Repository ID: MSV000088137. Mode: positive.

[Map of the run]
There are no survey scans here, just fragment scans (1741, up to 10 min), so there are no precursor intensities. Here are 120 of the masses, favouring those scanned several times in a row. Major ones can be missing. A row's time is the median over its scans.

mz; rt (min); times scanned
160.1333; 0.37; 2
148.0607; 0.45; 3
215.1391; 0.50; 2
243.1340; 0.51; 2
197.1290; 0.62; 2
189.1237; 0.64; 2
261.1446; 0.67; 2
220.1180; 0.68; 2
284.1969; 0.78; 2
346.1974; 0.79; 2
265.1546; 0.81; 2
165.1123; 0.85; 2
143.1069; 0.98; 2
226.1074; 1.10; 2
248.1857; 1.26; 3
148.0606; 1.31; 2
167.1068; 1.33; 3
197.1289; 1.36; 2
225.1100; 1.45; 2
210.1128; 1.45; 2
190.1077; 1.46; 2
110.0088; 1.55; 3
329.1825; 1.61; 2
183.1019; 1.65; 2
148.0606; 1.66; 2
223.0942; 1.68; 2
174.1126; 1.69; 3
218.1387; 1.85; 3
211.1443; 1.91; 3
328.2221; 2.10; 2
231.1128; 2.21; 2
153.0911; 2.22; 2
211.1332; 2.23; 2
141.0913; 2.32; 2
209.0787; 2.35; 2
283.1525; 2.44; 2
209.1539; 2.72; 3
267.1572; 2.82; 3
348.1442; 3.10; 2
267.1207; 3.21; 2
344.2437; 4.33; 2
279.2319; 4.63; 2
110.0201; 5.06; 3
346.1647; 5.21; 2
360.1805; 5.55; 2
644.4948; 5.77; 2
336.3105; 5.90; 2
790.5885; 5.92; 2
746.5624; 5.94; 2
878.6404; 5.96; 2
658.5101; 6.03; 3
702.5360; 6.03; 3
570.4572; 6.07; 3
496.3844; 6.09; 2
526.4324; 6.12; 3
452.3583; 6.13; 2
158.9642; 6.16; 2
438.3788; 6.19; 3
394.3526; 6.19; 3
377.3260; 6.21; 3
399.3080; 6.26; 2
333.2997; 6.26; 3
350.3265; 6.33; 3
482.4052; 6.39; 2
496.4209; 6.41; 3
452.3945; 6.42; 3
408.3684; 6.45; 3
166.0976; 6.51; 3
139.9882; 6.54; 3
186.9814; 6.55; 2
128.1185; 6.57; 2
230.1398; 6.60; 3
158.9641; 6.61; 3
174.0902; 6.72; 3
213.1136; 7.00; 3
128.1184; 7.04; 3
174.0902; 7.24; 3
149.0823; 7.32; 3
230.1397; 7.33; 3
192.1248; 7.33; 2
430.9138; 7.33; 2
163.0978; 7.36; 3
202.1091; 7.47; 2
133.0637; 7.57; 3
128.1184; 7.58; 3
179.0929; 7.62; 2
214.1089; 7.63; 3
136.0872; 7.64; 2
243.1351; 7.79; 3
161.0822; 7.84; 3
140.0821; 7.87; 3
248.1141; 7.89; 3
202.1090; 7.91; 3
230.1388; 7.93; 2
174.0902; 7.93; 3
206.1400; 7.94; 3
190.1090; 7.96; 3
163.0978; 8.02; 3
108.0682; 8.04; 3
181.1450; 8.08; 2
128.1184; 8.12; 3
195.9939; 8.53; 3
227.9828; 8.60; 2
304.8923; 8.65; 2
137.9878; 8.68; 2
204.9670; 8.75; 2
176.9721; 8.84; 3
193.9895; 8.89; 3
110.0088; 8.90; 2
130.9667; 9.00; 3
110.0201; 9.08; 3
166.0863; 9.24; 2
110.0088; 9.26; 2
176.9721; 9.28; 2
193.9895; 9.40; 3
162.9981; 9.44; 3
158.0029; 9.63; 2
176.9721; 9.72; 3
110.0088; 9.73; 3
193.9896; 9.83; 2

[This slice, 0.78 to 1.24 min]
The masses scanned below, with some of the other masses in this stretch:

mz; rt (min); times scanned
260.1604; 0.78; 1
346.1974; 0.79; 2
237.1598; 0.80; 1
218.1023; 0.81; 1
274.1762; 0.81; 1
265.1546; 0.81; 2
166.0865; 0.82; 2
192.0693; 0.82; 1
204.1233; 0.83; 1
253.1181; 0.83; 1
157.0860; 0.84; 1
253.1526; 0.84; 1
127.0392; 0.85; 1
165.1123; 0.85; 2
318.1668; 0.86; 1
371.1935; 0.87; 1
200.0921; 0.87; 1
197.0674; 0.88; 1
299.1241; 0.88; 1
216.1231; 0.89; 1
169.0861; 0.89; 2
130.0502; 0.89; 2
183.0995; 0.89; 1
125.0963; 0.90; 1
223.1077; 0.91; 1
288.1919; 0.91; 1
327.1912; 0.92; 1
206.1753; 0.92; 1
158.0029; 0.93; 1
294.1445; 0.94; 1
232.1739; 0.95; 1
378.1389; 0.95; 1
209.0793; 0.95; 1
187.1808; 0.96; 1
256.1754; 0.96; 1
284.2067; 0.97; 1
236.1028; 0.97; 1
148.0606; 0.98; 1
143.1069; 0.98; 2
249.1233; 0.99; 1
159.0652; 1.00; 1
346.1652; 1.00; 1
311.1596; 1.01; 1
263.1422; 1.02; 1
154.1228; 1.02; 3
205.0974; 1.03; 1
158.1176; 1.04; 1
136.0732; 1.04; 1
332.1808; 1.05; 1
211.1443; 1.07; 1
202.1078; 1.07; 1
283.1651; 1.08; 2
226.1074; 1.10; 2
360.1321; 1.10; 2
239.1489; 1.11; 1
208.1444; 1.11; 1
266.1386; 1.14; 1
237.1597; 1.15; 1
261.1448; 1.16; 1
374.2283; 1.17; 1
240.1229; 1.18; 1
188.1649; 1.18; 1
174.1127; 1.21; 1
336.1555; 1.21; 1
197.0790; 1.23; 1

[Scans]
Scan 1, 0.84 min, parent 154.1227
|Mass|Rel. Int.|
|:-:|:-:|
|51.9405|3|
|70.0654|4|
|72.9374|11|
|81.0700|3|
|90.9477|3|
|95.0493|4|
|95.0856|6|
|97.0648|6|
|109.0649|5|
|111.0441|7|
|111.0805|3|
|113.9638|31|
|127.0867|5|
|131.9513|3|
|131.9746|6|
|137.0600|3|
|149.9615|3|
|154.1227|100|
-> Tentative composition C9H16NO+. A better scan would help confirm this.

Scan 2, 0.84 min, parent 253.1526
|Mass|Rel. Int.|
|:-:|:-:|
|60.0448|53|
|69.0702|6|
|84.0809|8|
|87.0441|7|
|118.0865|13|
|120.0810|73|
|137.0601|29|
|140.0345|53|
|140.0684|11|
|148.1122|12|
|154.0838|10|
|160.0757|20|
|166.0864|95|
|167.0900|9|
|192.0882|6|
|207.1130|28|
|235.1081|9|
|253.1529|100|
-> C11H22N2NaO3+; most likely C11H22N2O3 as [M+Na]+. No structure assigned. (p = 0.95).
Peak assignments:
60.0448 = C2H6NO+
69.0702 = C5H9+
84.0809 = C5H10N+
87.0441 = C4H7O2+
118.0865 = C5H12NO2+
120.0810 = C8H10N+
137.0601 = C8H9O2+
140.0684 = C5H11NNaO2+
148.1122 = C10H14N+
154.0838 = C6H13NNaO2+ (loss of C5H9NO)
166.0864 = C9H12NO2+
253.1529 = precursor
Candidates for C11H22N2O3 [M+Na]+, with the chance of each:
ValylIsoleucine, CCC(C)C(NC(=O)C(N)C(C)C)C(=O)O: 5%
Valylleucine, CC(C)CC(NC(=O)C(N)C(C)C)C(=O)O: 4%
H-Ile-Val-OH, CCC(C)C(N)C(=O)NC(C(=O)O)C(C)C: 3%
Leucylvaline, CC(C)CC(N)C(=O)NC(C(=O)O)C(C)C: 3%
something else: 85%

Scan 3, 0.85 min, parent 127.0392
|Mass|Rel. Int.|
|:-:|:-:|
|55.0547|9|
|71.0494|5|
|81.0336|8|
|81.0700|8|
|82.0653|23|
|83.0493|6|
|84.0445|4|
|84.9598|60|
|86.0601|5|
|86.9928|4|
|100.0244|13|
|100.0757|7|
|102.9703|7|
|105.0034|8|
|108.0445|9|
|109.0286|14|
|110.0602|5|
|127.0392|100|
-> Tentative composition C6H7O3+. A better scan would help confirm this.

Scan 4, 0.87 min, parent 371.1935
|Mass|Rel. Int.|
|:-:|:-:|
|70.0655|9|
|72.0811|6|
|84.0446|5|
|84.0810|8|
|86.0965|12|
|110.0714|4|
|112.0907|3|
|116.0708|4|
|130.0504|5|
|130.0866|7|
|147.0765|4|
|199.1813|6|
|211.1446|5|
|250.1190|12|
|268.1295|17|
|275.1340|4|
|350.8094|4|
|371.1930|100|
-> Fragments with one fitting formula: 147.0765 C5H11N2O3+, 130.0866 C6H12NO2+, 130.0504 C5H8NO3+, 116.0708 C5H10NO2+, 110.0714 C5H8N3+, 86.0965 C5H12N+, 84.0810 C5H10N+, 84.0446 C4H6NO+, 72.0811 C4H10N+, 70.0655 C4H8N+.

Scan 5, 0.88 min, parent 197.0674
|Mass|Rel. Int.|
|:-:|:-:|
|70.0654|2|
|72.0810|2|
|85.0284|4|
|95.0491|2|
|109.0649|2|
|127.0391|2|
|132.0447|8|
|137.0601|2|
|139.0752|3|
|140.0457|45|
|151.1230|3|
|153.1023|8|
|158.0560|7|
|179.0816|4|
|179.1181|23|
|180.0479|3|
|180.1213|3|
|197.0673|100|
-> C7H9N4O3+; most likely C7H8N4O3 as [M+H]+. No structure assigned. (p = 0.94).
Peak assignments:
70.0654 = C4H8N+
85.0284 = C4H5O2+
140.0457 = C5H6N3O2+ (loss of C2H3NO)
158.0560 = C5H8N3O3+ (loss of C2HN)
197.0673 = precursor
Candidates for C7H8N4O3 [M+H]+, with the chance of each:
1,7-dimethyluric acid, Cn1c(=O)[nH]c2[nH]c(=O)n(C)c2c1=O: 21%
1,9-dimethyluric acid, Cn1c(=O)[nH]c2c([nH]c(=O)n2C)c1=O: 4%
1,3-dimethyluric acid, Cn1c(=O)c2[nH]c(=O)[nH]c2n(C)c1=O: 4%
something else: 71%

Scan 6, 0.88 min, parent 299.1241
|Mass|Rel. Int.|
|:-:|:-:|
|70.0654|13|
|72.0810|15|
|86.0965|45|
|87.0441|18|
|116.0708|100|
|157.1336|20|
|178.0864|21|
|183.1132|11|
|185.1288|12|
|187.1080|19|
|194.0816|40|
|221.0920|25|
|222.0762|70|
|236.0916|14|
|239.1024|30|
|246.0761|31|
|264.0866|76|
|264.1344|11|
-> Tentative composition C13H19N2O6+. (p = 0.74).
Peak assignments:
70.0654 = C4H8N+
72.0810 = C4H10N+
86.0965 = C5H12N+
87.0441 = C4H7O2+
116.0708 = C5H10NO2+
178.0864 = C10H12NO2+
183.1132 = C9H15N2O2+
185.1288 = C9H17N2O2+
187.1080 = C8H15N2O3+
194.0816 = C10H12NO3+
221.0920 = C11H13N2O3+ (loss of C2H6O3)
222.0762 = C11H12NO4+ (loss of C2H7NO2)
236.0916 = C12H14NO4+ (loss of CH5NO2)
239.1024 = C11H15N2O4+ (loss of C2H4O2)
246.0761 = C13H12NO4+ (loss of 2 H2O + NH3)
264.0866 = C13H14NO5+ (loss of H2O + NH3)
Candidates for C13H15NO6 [M+NH4]+, with the chance of each:
O=C(O)CCc1cc(O)c2n(c1=O)C(C(=O)O)CCC2: 16%
something else: 84%

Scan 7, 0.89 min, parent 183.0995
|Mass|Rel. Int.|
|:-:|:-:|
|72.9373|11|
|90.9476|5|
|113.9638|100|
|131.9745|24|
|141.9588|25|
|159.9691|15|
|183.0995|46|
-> Likely inorganic or metal-containing ion. (p = 0.80)

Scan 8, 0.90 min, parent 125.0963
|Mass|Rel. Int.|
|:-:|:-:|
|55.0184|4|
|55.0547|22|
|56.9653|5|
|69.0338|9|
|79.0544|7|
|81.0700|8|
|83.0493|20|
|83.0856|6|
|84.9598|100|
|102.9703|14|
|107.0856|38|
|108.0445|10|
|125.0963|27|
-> C8H13O+; most likely C8H12O as [M+H]+. No structure assigned. Some main peaks are unassigned, so the spectrum may be mixed.

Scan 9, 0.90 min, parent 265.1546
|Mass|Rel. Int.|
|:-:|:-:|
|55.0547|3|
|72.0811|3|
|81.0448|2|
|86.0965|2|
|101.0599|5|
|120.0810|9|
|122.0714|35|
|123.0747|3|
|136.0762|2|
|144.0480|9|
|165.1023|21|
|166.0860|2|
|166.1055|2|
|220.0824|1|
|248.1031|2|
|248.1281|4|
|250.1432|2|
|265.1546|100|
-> Tentative composition C14H21N2O3+. A better scan would help confirm this.

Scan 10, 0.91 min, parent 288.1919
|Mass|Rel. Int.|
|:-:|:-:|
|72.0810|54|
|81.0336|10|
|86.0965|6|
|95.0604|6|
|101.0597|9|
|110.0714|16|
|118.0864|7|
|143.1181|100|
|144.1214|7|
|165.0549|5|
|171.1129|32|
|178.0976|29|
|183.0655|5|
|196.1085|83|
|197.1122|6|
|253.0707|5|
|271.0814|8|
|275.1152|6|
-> [M+H]+ of C13H25N3O4; a weak lead is Ala-Val-Val, CC(N)C(=O)NC(C(=O)NC(C(=O)O)C(C)C)C(C)C or something close to it. (p = 0.57).
Peak assignments:
72.0810 = C4H10N+
81.0336 = C5H5O+
86.0965 = C5H12N+
95.0604 = C5H7N2+
101.0597 = C5H9O2+
110.0714 = C5H8N3+
118.0864 = C5H12NO2+
143.1181 = C7H15N2O+
171.1129 = C8H15N2O2+

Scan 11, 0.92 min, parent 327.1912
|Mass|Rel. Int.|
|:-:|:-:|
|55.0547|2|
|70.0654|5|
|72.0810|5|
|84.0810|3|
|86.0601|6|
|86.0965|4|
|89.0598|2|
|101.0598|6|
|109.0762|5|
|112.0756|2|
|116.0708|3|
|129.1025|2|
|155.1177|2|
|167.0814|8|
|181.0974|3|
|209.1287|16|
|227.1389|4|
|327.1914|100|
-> C16H27N2O5+; most likely C16H26N2O5 as [M+H]+. No structure assigned. (p = 0.78).
Peak assignments:
55.0547 = C4H7+
70.0654 = C4H8N+
72.0810 = C4H10N+
84.0810 = C5H10N+
86.0601 = C4H8NO+
86.0965 = C5H12N+
89.0598 = C4H9O2+
101.0598 = C5H9O2+
109.0762 = C6H9N2+
112.0756 = C6H10NO+
116.0708 = C5H10NO2+
129.1025 = C6H13N2O+
155.1177 = C8H15N2O+
167.0814 = C8H11N2O2+
181.0974 = C9H13N2O2+
209.1287 = C11H17N2O2+
227.1389 = C11H19N2O3+
327.1914 = precursor
Candidates for C16H26N2O5 [M+H]+, with the chance of each:
CC(C)(C)OC(=O)N1CCCC(C(=O)N2CCCC2C(=O)O)C1: 43%
something else: 57%

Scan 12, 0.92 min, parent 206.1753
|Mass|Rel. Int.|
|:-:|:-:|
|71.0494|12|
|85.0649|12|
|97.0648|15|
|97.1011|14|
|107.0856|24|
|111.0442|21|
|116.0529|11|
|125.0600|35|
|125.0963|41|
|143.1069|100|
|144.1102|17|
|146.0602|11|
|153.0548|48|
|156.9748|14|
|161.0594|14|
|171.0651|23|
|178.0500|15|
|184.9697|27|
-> C10H24NO3+; most likely C10H20O3 as [M+NH4]+. No structure assigned.

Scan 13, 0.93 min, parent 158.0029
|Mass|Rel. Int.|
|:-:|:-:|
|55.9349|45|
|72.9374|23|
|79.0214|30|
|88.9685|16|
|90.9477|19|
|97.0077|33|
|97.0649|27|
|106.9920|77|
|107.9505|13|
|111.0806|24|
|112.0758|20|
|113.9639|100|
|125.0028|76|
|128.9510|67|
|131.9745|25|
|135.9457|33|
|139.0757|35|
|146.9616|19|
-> Likely inorganic or metal-containing ion. (p = 0.80)

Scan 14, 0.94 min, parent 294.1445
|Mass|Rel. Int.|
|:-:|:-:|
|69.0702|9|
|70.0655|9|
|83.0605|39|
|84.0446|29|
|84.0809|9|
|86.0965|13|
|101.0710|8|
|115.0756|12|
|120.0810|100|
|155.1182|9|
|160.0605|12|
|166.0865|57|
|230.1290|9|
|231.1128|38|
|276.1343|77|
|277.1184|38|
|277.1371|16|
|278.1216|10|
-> [M+H]+ of C14H19N3O4; a weak lead is Gln-Phe, NC(=O)CCC(N)C(=O)NC(Cc1ccccc1)C(=O)O or something close to it. (p = 0.66).
Peak assignments:
69.0702 = C5H9+
70.0655 = C4H8N+
83.0605 = C4H7N2+
84.0446 = C4H6NO+
84.0809 = C5H10N+
86.0965 = C5H12N+
101.0710 = C4H9N2O+
115.0756 = C6H11O2+
120.0810 = C8H10N+
155.1182 = C8H15N2O+
160.0605 = C6H10NO4+
166.0865 = C9H12NO2+
230.1290 = C13H16N3O+ (loss of CH2O2 + H2O)
231.1128 = C13H15N2O2+ (loss of CH5NO2)
276.1343 = C14H18N3O3+ (loss of H2O)
277.1184 = C14H17N2O4+ (loss of NH3)

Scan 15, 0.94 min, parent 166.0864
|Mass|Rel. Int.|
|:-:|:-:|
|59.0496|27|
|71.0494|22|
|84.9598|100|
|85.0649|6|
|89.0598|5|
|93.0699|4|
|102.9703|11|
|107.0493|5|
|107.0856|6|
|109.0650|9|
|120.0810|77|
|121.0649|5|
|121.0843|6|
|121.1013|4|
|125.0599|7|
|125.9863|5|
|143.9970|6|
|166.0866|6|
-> Composition C9H12NO2+; not identified further. Possibly formed in the source. (p = 1.00).
Peak assignments:
59.0496 = C3H7O+
71.0494 = C4H7O+ (loss of C5H5NO)
85.0649 = C5H9O+ (loss of C4H3NO)
93.0699 = C7H9+ (loss of C2H3NO2)
107.0493 = C7H7O+ (loss of C2H5NO)
107.0856 = C8H11+ (loss of CHNO2)
109.0650 = C7H9O+ (loss of C2H3NO)
120.0810 = C8H10N+ (loss of CH2O2)
121.0649 = C8H9O+ (loss of CH3NO)
125.0599 = C7H9O2+ (loss of C2H3N)
166.0866 = precursor

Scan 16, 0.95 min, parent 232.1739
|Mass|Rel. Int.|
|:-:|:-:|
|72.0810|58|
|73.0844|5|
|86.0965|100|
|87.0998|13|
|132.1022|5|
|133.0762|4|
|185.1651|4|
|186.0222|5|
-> [M+H]+ of C11H22N2O3; a weak lead is ValylIsoleucine, CCC(C)C(NC(=O)C(N)C(C)C)C(=O)O or something close to it. (p = 0.51) Class: Carboxylic acids and derivatives. What was isolated is the M+1 isotope of that ion.

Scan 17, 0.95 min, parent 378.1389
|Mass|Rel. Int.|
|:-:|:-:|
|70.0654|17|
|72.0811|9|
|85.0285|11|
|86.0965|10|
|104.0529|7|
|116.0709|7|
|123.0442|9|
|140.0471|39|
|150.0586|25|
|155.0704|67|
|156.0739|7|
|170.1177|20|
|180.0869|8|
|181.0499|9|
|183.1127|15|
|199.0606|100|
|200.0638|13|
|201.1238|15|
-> Composition C15H24NO10+; not identified further. (p = 1.00).
Peak assignments:
85.0285 = C4H5O2+
123.0442 = C7H7O2+
140.0471 = C7H8O3+•
155.0704 = C8H11O3+
170.1177 = C9H16NO2+
180.0869 = C6H14NO5+
181.0499 = C9H9O4+
199.0606 = C9H11O5+

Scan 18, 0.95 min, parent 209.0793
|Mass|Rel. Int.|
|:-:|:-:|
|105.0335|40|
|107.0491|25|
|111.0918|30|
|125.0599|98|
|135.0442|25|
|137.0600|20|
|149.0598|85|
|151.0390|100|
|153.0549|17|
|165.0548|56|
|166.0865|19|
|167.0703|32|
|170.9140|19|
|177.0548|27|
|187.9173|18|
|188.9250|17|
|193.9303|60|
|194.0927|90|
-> Fragments with one fitting formula: 153.0549 C8H9O3+, 125.0599 C7H9O2+, 107.0491 C7H7O+.

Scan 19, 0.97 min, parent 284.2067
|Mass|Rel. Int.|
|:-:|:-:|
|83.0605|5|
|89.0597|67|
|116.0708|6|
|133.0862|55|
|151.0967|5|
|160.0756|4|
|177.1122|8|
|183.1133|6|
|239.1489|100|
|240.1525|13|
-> [M+NH4]+ of C12H26O6; best candidate, uncertain: 3,6,9,12,15-Pentaoxaheptadecan-1-ol, CCOCCOCCOCCOCCOCCO. (p = 0.53). Class: Organooxygen compounds.
Peak assignments:
89.0597 = C4H9O2+
133.0862 = C6H13O3+
151.0967 = C6H15O4+
239.1489 = C10H23O6+ (loss of C2H7N)
Candidates for C12H26O6 [M+NH4]+, with the chance of each:
3,6,9,12,15-Pentaoxaheptadecan-1-ol, CCOCCOCCOCCOCCOCCO: 53%
something else: 47%

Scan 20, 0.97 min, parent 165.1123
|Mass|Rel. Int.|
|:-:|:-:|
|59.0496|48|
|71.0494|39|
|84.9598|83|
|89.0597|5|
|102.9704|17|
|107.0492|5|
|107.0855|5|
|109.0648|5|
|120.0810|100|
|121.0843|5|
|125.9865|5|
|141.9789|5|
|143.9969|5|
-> Fragments with one fitting formula: 120.0810 C8H10N+, 89.0597 C4H9O2+, 59.0496 C3H7O+.

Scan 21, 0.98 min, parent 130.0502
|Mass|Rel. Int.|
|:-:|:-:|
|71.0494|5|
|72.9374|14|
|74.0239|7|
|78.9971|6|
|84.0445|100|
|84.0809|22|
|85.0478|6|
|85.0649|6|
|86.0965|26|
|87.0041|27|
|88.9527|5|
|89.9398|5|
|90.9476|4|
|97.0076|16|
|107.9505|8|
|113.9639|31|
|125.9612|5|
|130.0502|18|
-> C5H8NO3+; most likely C5H7NO3 as [M+H]+. No structure assigned. Some main peaks are unassigned, so the spectrum may be mixed.

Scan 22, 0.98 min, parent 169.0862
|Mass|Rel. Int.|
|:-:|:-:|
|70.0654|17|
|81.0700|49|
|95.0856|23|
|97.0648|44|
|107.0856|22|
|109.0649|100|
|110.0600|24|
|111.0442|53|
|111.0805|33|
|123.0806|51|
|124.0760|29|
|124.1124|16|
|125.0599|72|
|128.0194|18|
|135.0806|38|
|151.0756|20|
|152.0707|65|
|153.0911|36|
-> Neutral losses: H2O to 151.0756, CH2O2 to 123.0806, C2H4O2 to 109.0649, C2H2O3 to 95.0856. Fragments with one fitting formula: 135.0806 C9H11O+, 125.0599 C7H9O2+, 124.0760 C7H10NO+, 123.0806 C8H11O+, 111.0805 C7H11O+, 111.0442 C6H7O2+, 110.0600 C6H8NO+, 109.0649 C7H9O+, 107.0856 C8H11+, 97.0648 C6H9O+, 95.0856 C7H11+, 81.0700 C6H9+.

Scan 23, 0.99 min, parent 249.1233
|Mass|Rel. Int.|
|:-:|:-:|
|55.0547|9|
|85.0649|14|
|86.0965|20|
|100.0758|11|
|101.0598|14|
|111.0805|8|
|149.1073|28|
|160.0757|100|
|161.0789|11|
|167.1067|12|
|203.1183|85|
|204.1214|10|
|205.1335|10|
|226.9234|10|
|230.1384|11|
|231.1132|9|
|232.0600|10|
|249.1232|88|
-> [M+H]+ of C13H16N2O3; a weak lead is CC(NCCc1c[nH]c2ccc(O)cc12)C(=O)O or something close to it. (p = 0.52).
Peak assignments:
55.0547 = C4H7+
85.0649 = C5H9O+
86.0965 = C5H12N+
100.0758 = C5H10NO+
101.0598 = C5H9O2+
111.0805 = C7H11O+
149.1073 = C9H13N2+
160.0757 = C10H10NO+ (loss of C3H7NO2)
167.1067 = C10H15O2+ (loss of C3H2N2O)
203.1183 = C12H15N2O+ (loss of CH2O2)
205.1335 = C12H17N2O+ (loss of CO2)
231.1132 = C13H15N2O2+ (loss of H2O)
249.1232 = precursor
Candidates for C13H16N2O3 [M+H]+, with the chance of each:
CC(NCCc1c[nH]c2ccc(O)cc12)C(=O)O: 35%
CC(O)C(=O)NCCc1c[nH]c2ccc(O)cc12 (in silico): 7%
3-hydroxypropionyl serotonin, O=C(CCO)NCCc1c[nH]c2ccc(O)cc12: 4%
something else: 54%

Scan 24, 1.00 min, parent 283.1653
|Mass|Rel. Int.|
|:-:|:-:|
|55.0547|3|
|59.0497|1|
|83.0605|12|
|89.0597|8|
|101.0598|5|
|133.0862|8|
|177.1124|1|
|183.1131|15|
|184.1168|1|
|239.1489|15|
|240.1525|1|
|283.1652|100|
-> Tentative composition C14H23N2O4+. This ion alone may not settle the call. (p = 0.58).
Peak assignments:
55.0547 = C4H7+
59.0497 = C3H7O+
83.0605 = C4H7N2+
101.0598 = C5H9O2+
183.1131 = C9H15N2O2+
283.1652 = precursor

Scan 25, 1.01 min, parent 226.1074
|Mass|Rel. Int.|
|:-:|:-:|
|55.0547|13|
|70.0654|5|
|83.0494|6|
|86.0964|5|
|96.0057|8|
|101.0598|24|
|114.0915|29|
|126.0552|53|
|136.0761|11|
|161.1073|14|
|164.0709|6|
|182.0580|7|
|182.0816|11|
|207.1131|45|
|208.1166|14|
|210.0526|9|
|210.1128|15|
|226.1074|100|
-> C11H16NO4+; most likely C11H15NO4 as [M+H]+. No structure assigned. (p = 0.77).
Peak assignments:
55.0547 = C4H7+
70.0654 = C4H8N+
83.0494 = C5H7O+
86.0964 = C5H12N+
101.0598 = C5H9O2+
114.0915 = C6H12NO+
126.0552 = C6H8NO2+
136.0761 = C8H10NO+ (loss of C3H6O3)
164.0709 = C9H10NO2+ (loss of C2H6O2)
182.0580 = C9H10O4+•
182.0816 = C9H12NO3+ (loss of C2H4O)
226.1074 = precursor
Candidates for C11H15NO4 [M+H]+, with the chance of each:
5-(3-hydroxy-2-methyl-4-oxo-1-pyridinyl)pentanoic acid, Cc1c(O)c(=O)ccn1CCCCC(=O)O: 17%
something else: 83%

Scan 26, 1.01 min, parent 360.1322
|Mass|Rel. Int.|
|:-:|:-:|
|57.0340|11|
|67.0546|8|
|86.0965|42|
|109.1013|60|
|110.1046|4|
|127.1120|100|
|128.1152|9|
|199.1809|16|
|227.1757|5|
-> Fragments with one fitting formula: 127.1120 C8H15O+, 109.1013 C8H13+, 86.0965 C5H12N+, 67.0546 C5H7+, 57.0340 C3H5O+. Ranked ion formulas (unconfirmed): C12H26NO9S+, score 0.35.

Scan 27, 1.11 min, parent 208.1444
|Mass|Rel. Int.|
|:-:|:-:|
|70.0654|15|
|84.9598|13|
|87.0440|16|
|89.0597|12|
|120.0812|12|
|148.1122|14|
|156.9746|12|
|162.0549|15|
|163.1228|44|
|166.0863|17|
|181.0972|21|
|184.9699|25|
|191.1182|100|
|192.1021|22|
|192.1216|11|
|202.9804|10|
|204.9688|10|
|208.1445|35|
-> Tentative composition C11H18N3O+. This spectrum alone may not be enough to confirm it. (p = 0.82).
Peak assignments:
70.0654 = C4H8N+
120.0812 = C8H10N+ (loss of C3H8N2O)
148.1122 = C10H14N+ (loss of CH4N2O)
163.1228 = C10H15N2+ (loss of CH3NO)
191.1182 = C11H15N2O+ (loss of NH3)
208.1445 = precursor

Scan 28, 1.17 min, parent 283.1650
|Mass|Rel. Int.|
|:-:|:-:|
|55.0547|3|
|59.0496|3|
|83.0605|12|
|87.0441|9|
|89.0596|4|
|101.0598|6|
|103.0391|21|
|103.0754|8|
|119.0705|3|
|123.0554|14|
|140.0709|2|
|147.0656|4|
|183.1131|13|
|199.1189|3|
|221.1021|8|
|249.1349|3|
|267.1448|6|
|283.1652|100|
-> C14H23N2O4+; most likely C14H22N2O4 as [M+H]+. No structure assigned. A better scan would help confirm this. (p = 0.75).
Peak assignments:
55.0547 = C4H7+
59.0496 = C3H7O+
83.0605 = C4H7N2+
87.0441 = C4H7O2+
101.0598 = C5H9O2+
103.0391 = C4H7O3+
103.0754 = C5H11O2+
119.0705 = C5H11O3+
123.0554 = C6H7N2O+
140.0709 = C7H10NO2+
147.0656 = C6H11O4+
183.1131 = C9H15N2O2+
283.1652 = precursor

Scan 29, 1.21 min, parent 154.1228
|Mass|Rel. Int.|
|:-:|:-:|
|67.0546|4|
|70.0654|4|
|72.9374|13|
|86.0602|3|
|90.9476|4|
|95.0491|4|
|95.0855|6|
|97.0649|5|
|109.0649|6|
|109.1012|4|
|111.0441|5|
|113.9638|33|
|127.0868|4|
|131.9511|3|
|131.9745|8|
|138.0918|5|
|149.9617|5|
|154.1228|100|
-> Tentative composition C9H16NO+.

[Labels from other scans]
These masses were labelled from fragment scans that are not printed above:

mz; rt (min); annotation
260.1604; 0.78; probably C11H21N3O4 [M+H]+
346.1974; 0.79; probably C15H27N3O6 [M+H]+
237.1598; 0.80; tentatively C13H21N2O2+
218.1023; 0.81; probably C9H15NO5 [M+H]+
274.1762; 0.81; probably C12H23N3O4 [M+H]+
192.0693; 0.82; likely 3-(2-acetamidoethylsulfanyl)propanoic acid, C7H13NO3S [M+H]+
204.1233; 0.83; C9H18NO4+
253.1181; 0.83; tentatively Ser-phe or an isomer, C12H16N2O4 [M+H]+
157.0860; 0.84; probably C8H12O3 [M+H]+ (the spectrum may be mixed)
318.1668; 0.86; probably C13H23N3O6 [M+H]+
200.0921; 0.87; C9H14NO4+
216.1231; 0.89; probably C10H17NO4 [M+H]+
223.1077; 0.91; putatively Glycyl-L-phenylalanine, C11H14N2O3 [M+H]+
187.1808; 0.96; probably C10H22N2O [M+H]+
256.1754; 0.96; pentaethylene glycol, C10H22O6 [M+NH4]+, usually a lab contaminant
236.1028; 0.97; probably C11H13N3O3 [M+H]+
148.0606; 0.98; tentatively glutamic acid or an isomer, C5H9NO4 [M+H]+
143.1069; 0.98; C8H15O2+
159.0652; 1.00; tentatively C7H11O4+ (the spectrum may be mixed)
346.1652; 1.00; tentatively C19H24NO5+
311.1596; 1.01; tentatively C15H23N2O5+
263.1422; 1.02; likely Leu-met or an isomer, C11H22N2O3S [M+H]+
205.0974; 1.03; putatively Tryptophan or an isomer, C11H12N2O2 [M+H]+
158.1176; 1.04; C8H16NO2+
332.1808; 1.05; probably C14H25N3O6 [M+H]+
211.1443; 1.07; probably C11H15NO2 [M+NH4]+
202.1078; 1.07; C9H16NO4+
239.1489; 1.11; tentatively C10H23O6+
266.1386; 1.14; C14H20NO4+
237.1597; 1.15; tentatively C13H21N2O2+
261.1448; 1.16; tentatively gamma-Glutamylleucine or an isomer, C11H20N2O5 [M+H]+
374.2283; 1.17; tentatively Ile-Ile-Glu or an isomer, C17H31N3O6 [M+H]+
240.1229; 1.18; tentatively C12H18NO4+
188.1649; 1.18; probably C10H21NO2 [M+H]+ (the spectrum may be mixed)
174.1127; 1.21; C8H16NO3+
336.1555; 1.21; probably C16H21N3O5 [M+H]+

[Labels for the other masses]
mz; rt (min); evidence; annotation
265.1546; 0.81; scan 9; tentatively C14H21N2O3+
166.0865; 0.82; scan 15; C9H12NO2+
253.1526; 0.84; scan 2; probably C11H22N2O3 [M+Na]+
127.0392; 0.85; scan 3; tentatively C6H7O3+
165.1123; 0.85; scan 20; unknown
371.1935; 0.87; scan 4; unknown
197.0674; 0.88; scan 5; probably C7H8N4O3 [M+H]+
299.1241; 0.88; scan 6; tentatively C13H19N2O6+
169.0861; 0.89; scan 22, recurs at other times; unknown (perhaps background, or a peak's tail)
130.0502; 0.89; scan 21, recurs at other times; probably C5H7NO3 [M+H]+ (the spectrum may be mixed) (perhaps background, or a peak's tail)
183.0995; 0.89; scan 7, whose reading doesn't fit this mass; unknown
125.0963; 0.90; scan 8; probably C8H12O [M+H]+ (the spectrum may be mixed)
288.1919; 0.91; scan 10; tentatively Ala-Val-Val or an isomer, C13H25N3O4 [M+H]+
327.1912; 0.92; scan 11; probably C16H26N2O5 [M+H]+
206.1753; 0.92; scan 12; probably C10H20O3 [M+NH4]+
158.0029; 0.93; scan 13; probably an inorganic or metal-containing ion
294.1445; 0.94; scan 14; tentatively Gln-Phe or an isomer, C14H19N3O4 [M+H]+
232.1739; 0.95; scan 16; perhaps an isotope peak of C11H23N2O3+
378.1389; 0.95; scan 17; C15H24NO10+
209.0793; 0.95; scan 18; unknown
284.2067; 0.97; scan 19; tentatively 3,6,9,12,15-Pentaoxaheptadecan-1-ol, C12H26O6 [M+NH4]+, usually a lab contaminant
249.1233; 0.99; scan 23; tentatively CC(NCCc1c[nH]c2ccc(O)cc12)C(=O)O or an isomer, C13H16N2O3 [M+H]+
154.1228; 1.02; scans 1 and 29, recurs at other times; tentatively C9H16NO+ (perhaps background, or a peak's tail)
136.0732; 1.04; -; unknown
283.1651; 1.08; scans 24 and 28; probably C14H22N2O4 [M+H]+
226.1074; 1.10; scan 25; probably C11H15NO4 [M+H]+
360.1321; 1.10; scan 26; unknown
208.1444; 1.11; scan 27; tentatively C11H18N3O+
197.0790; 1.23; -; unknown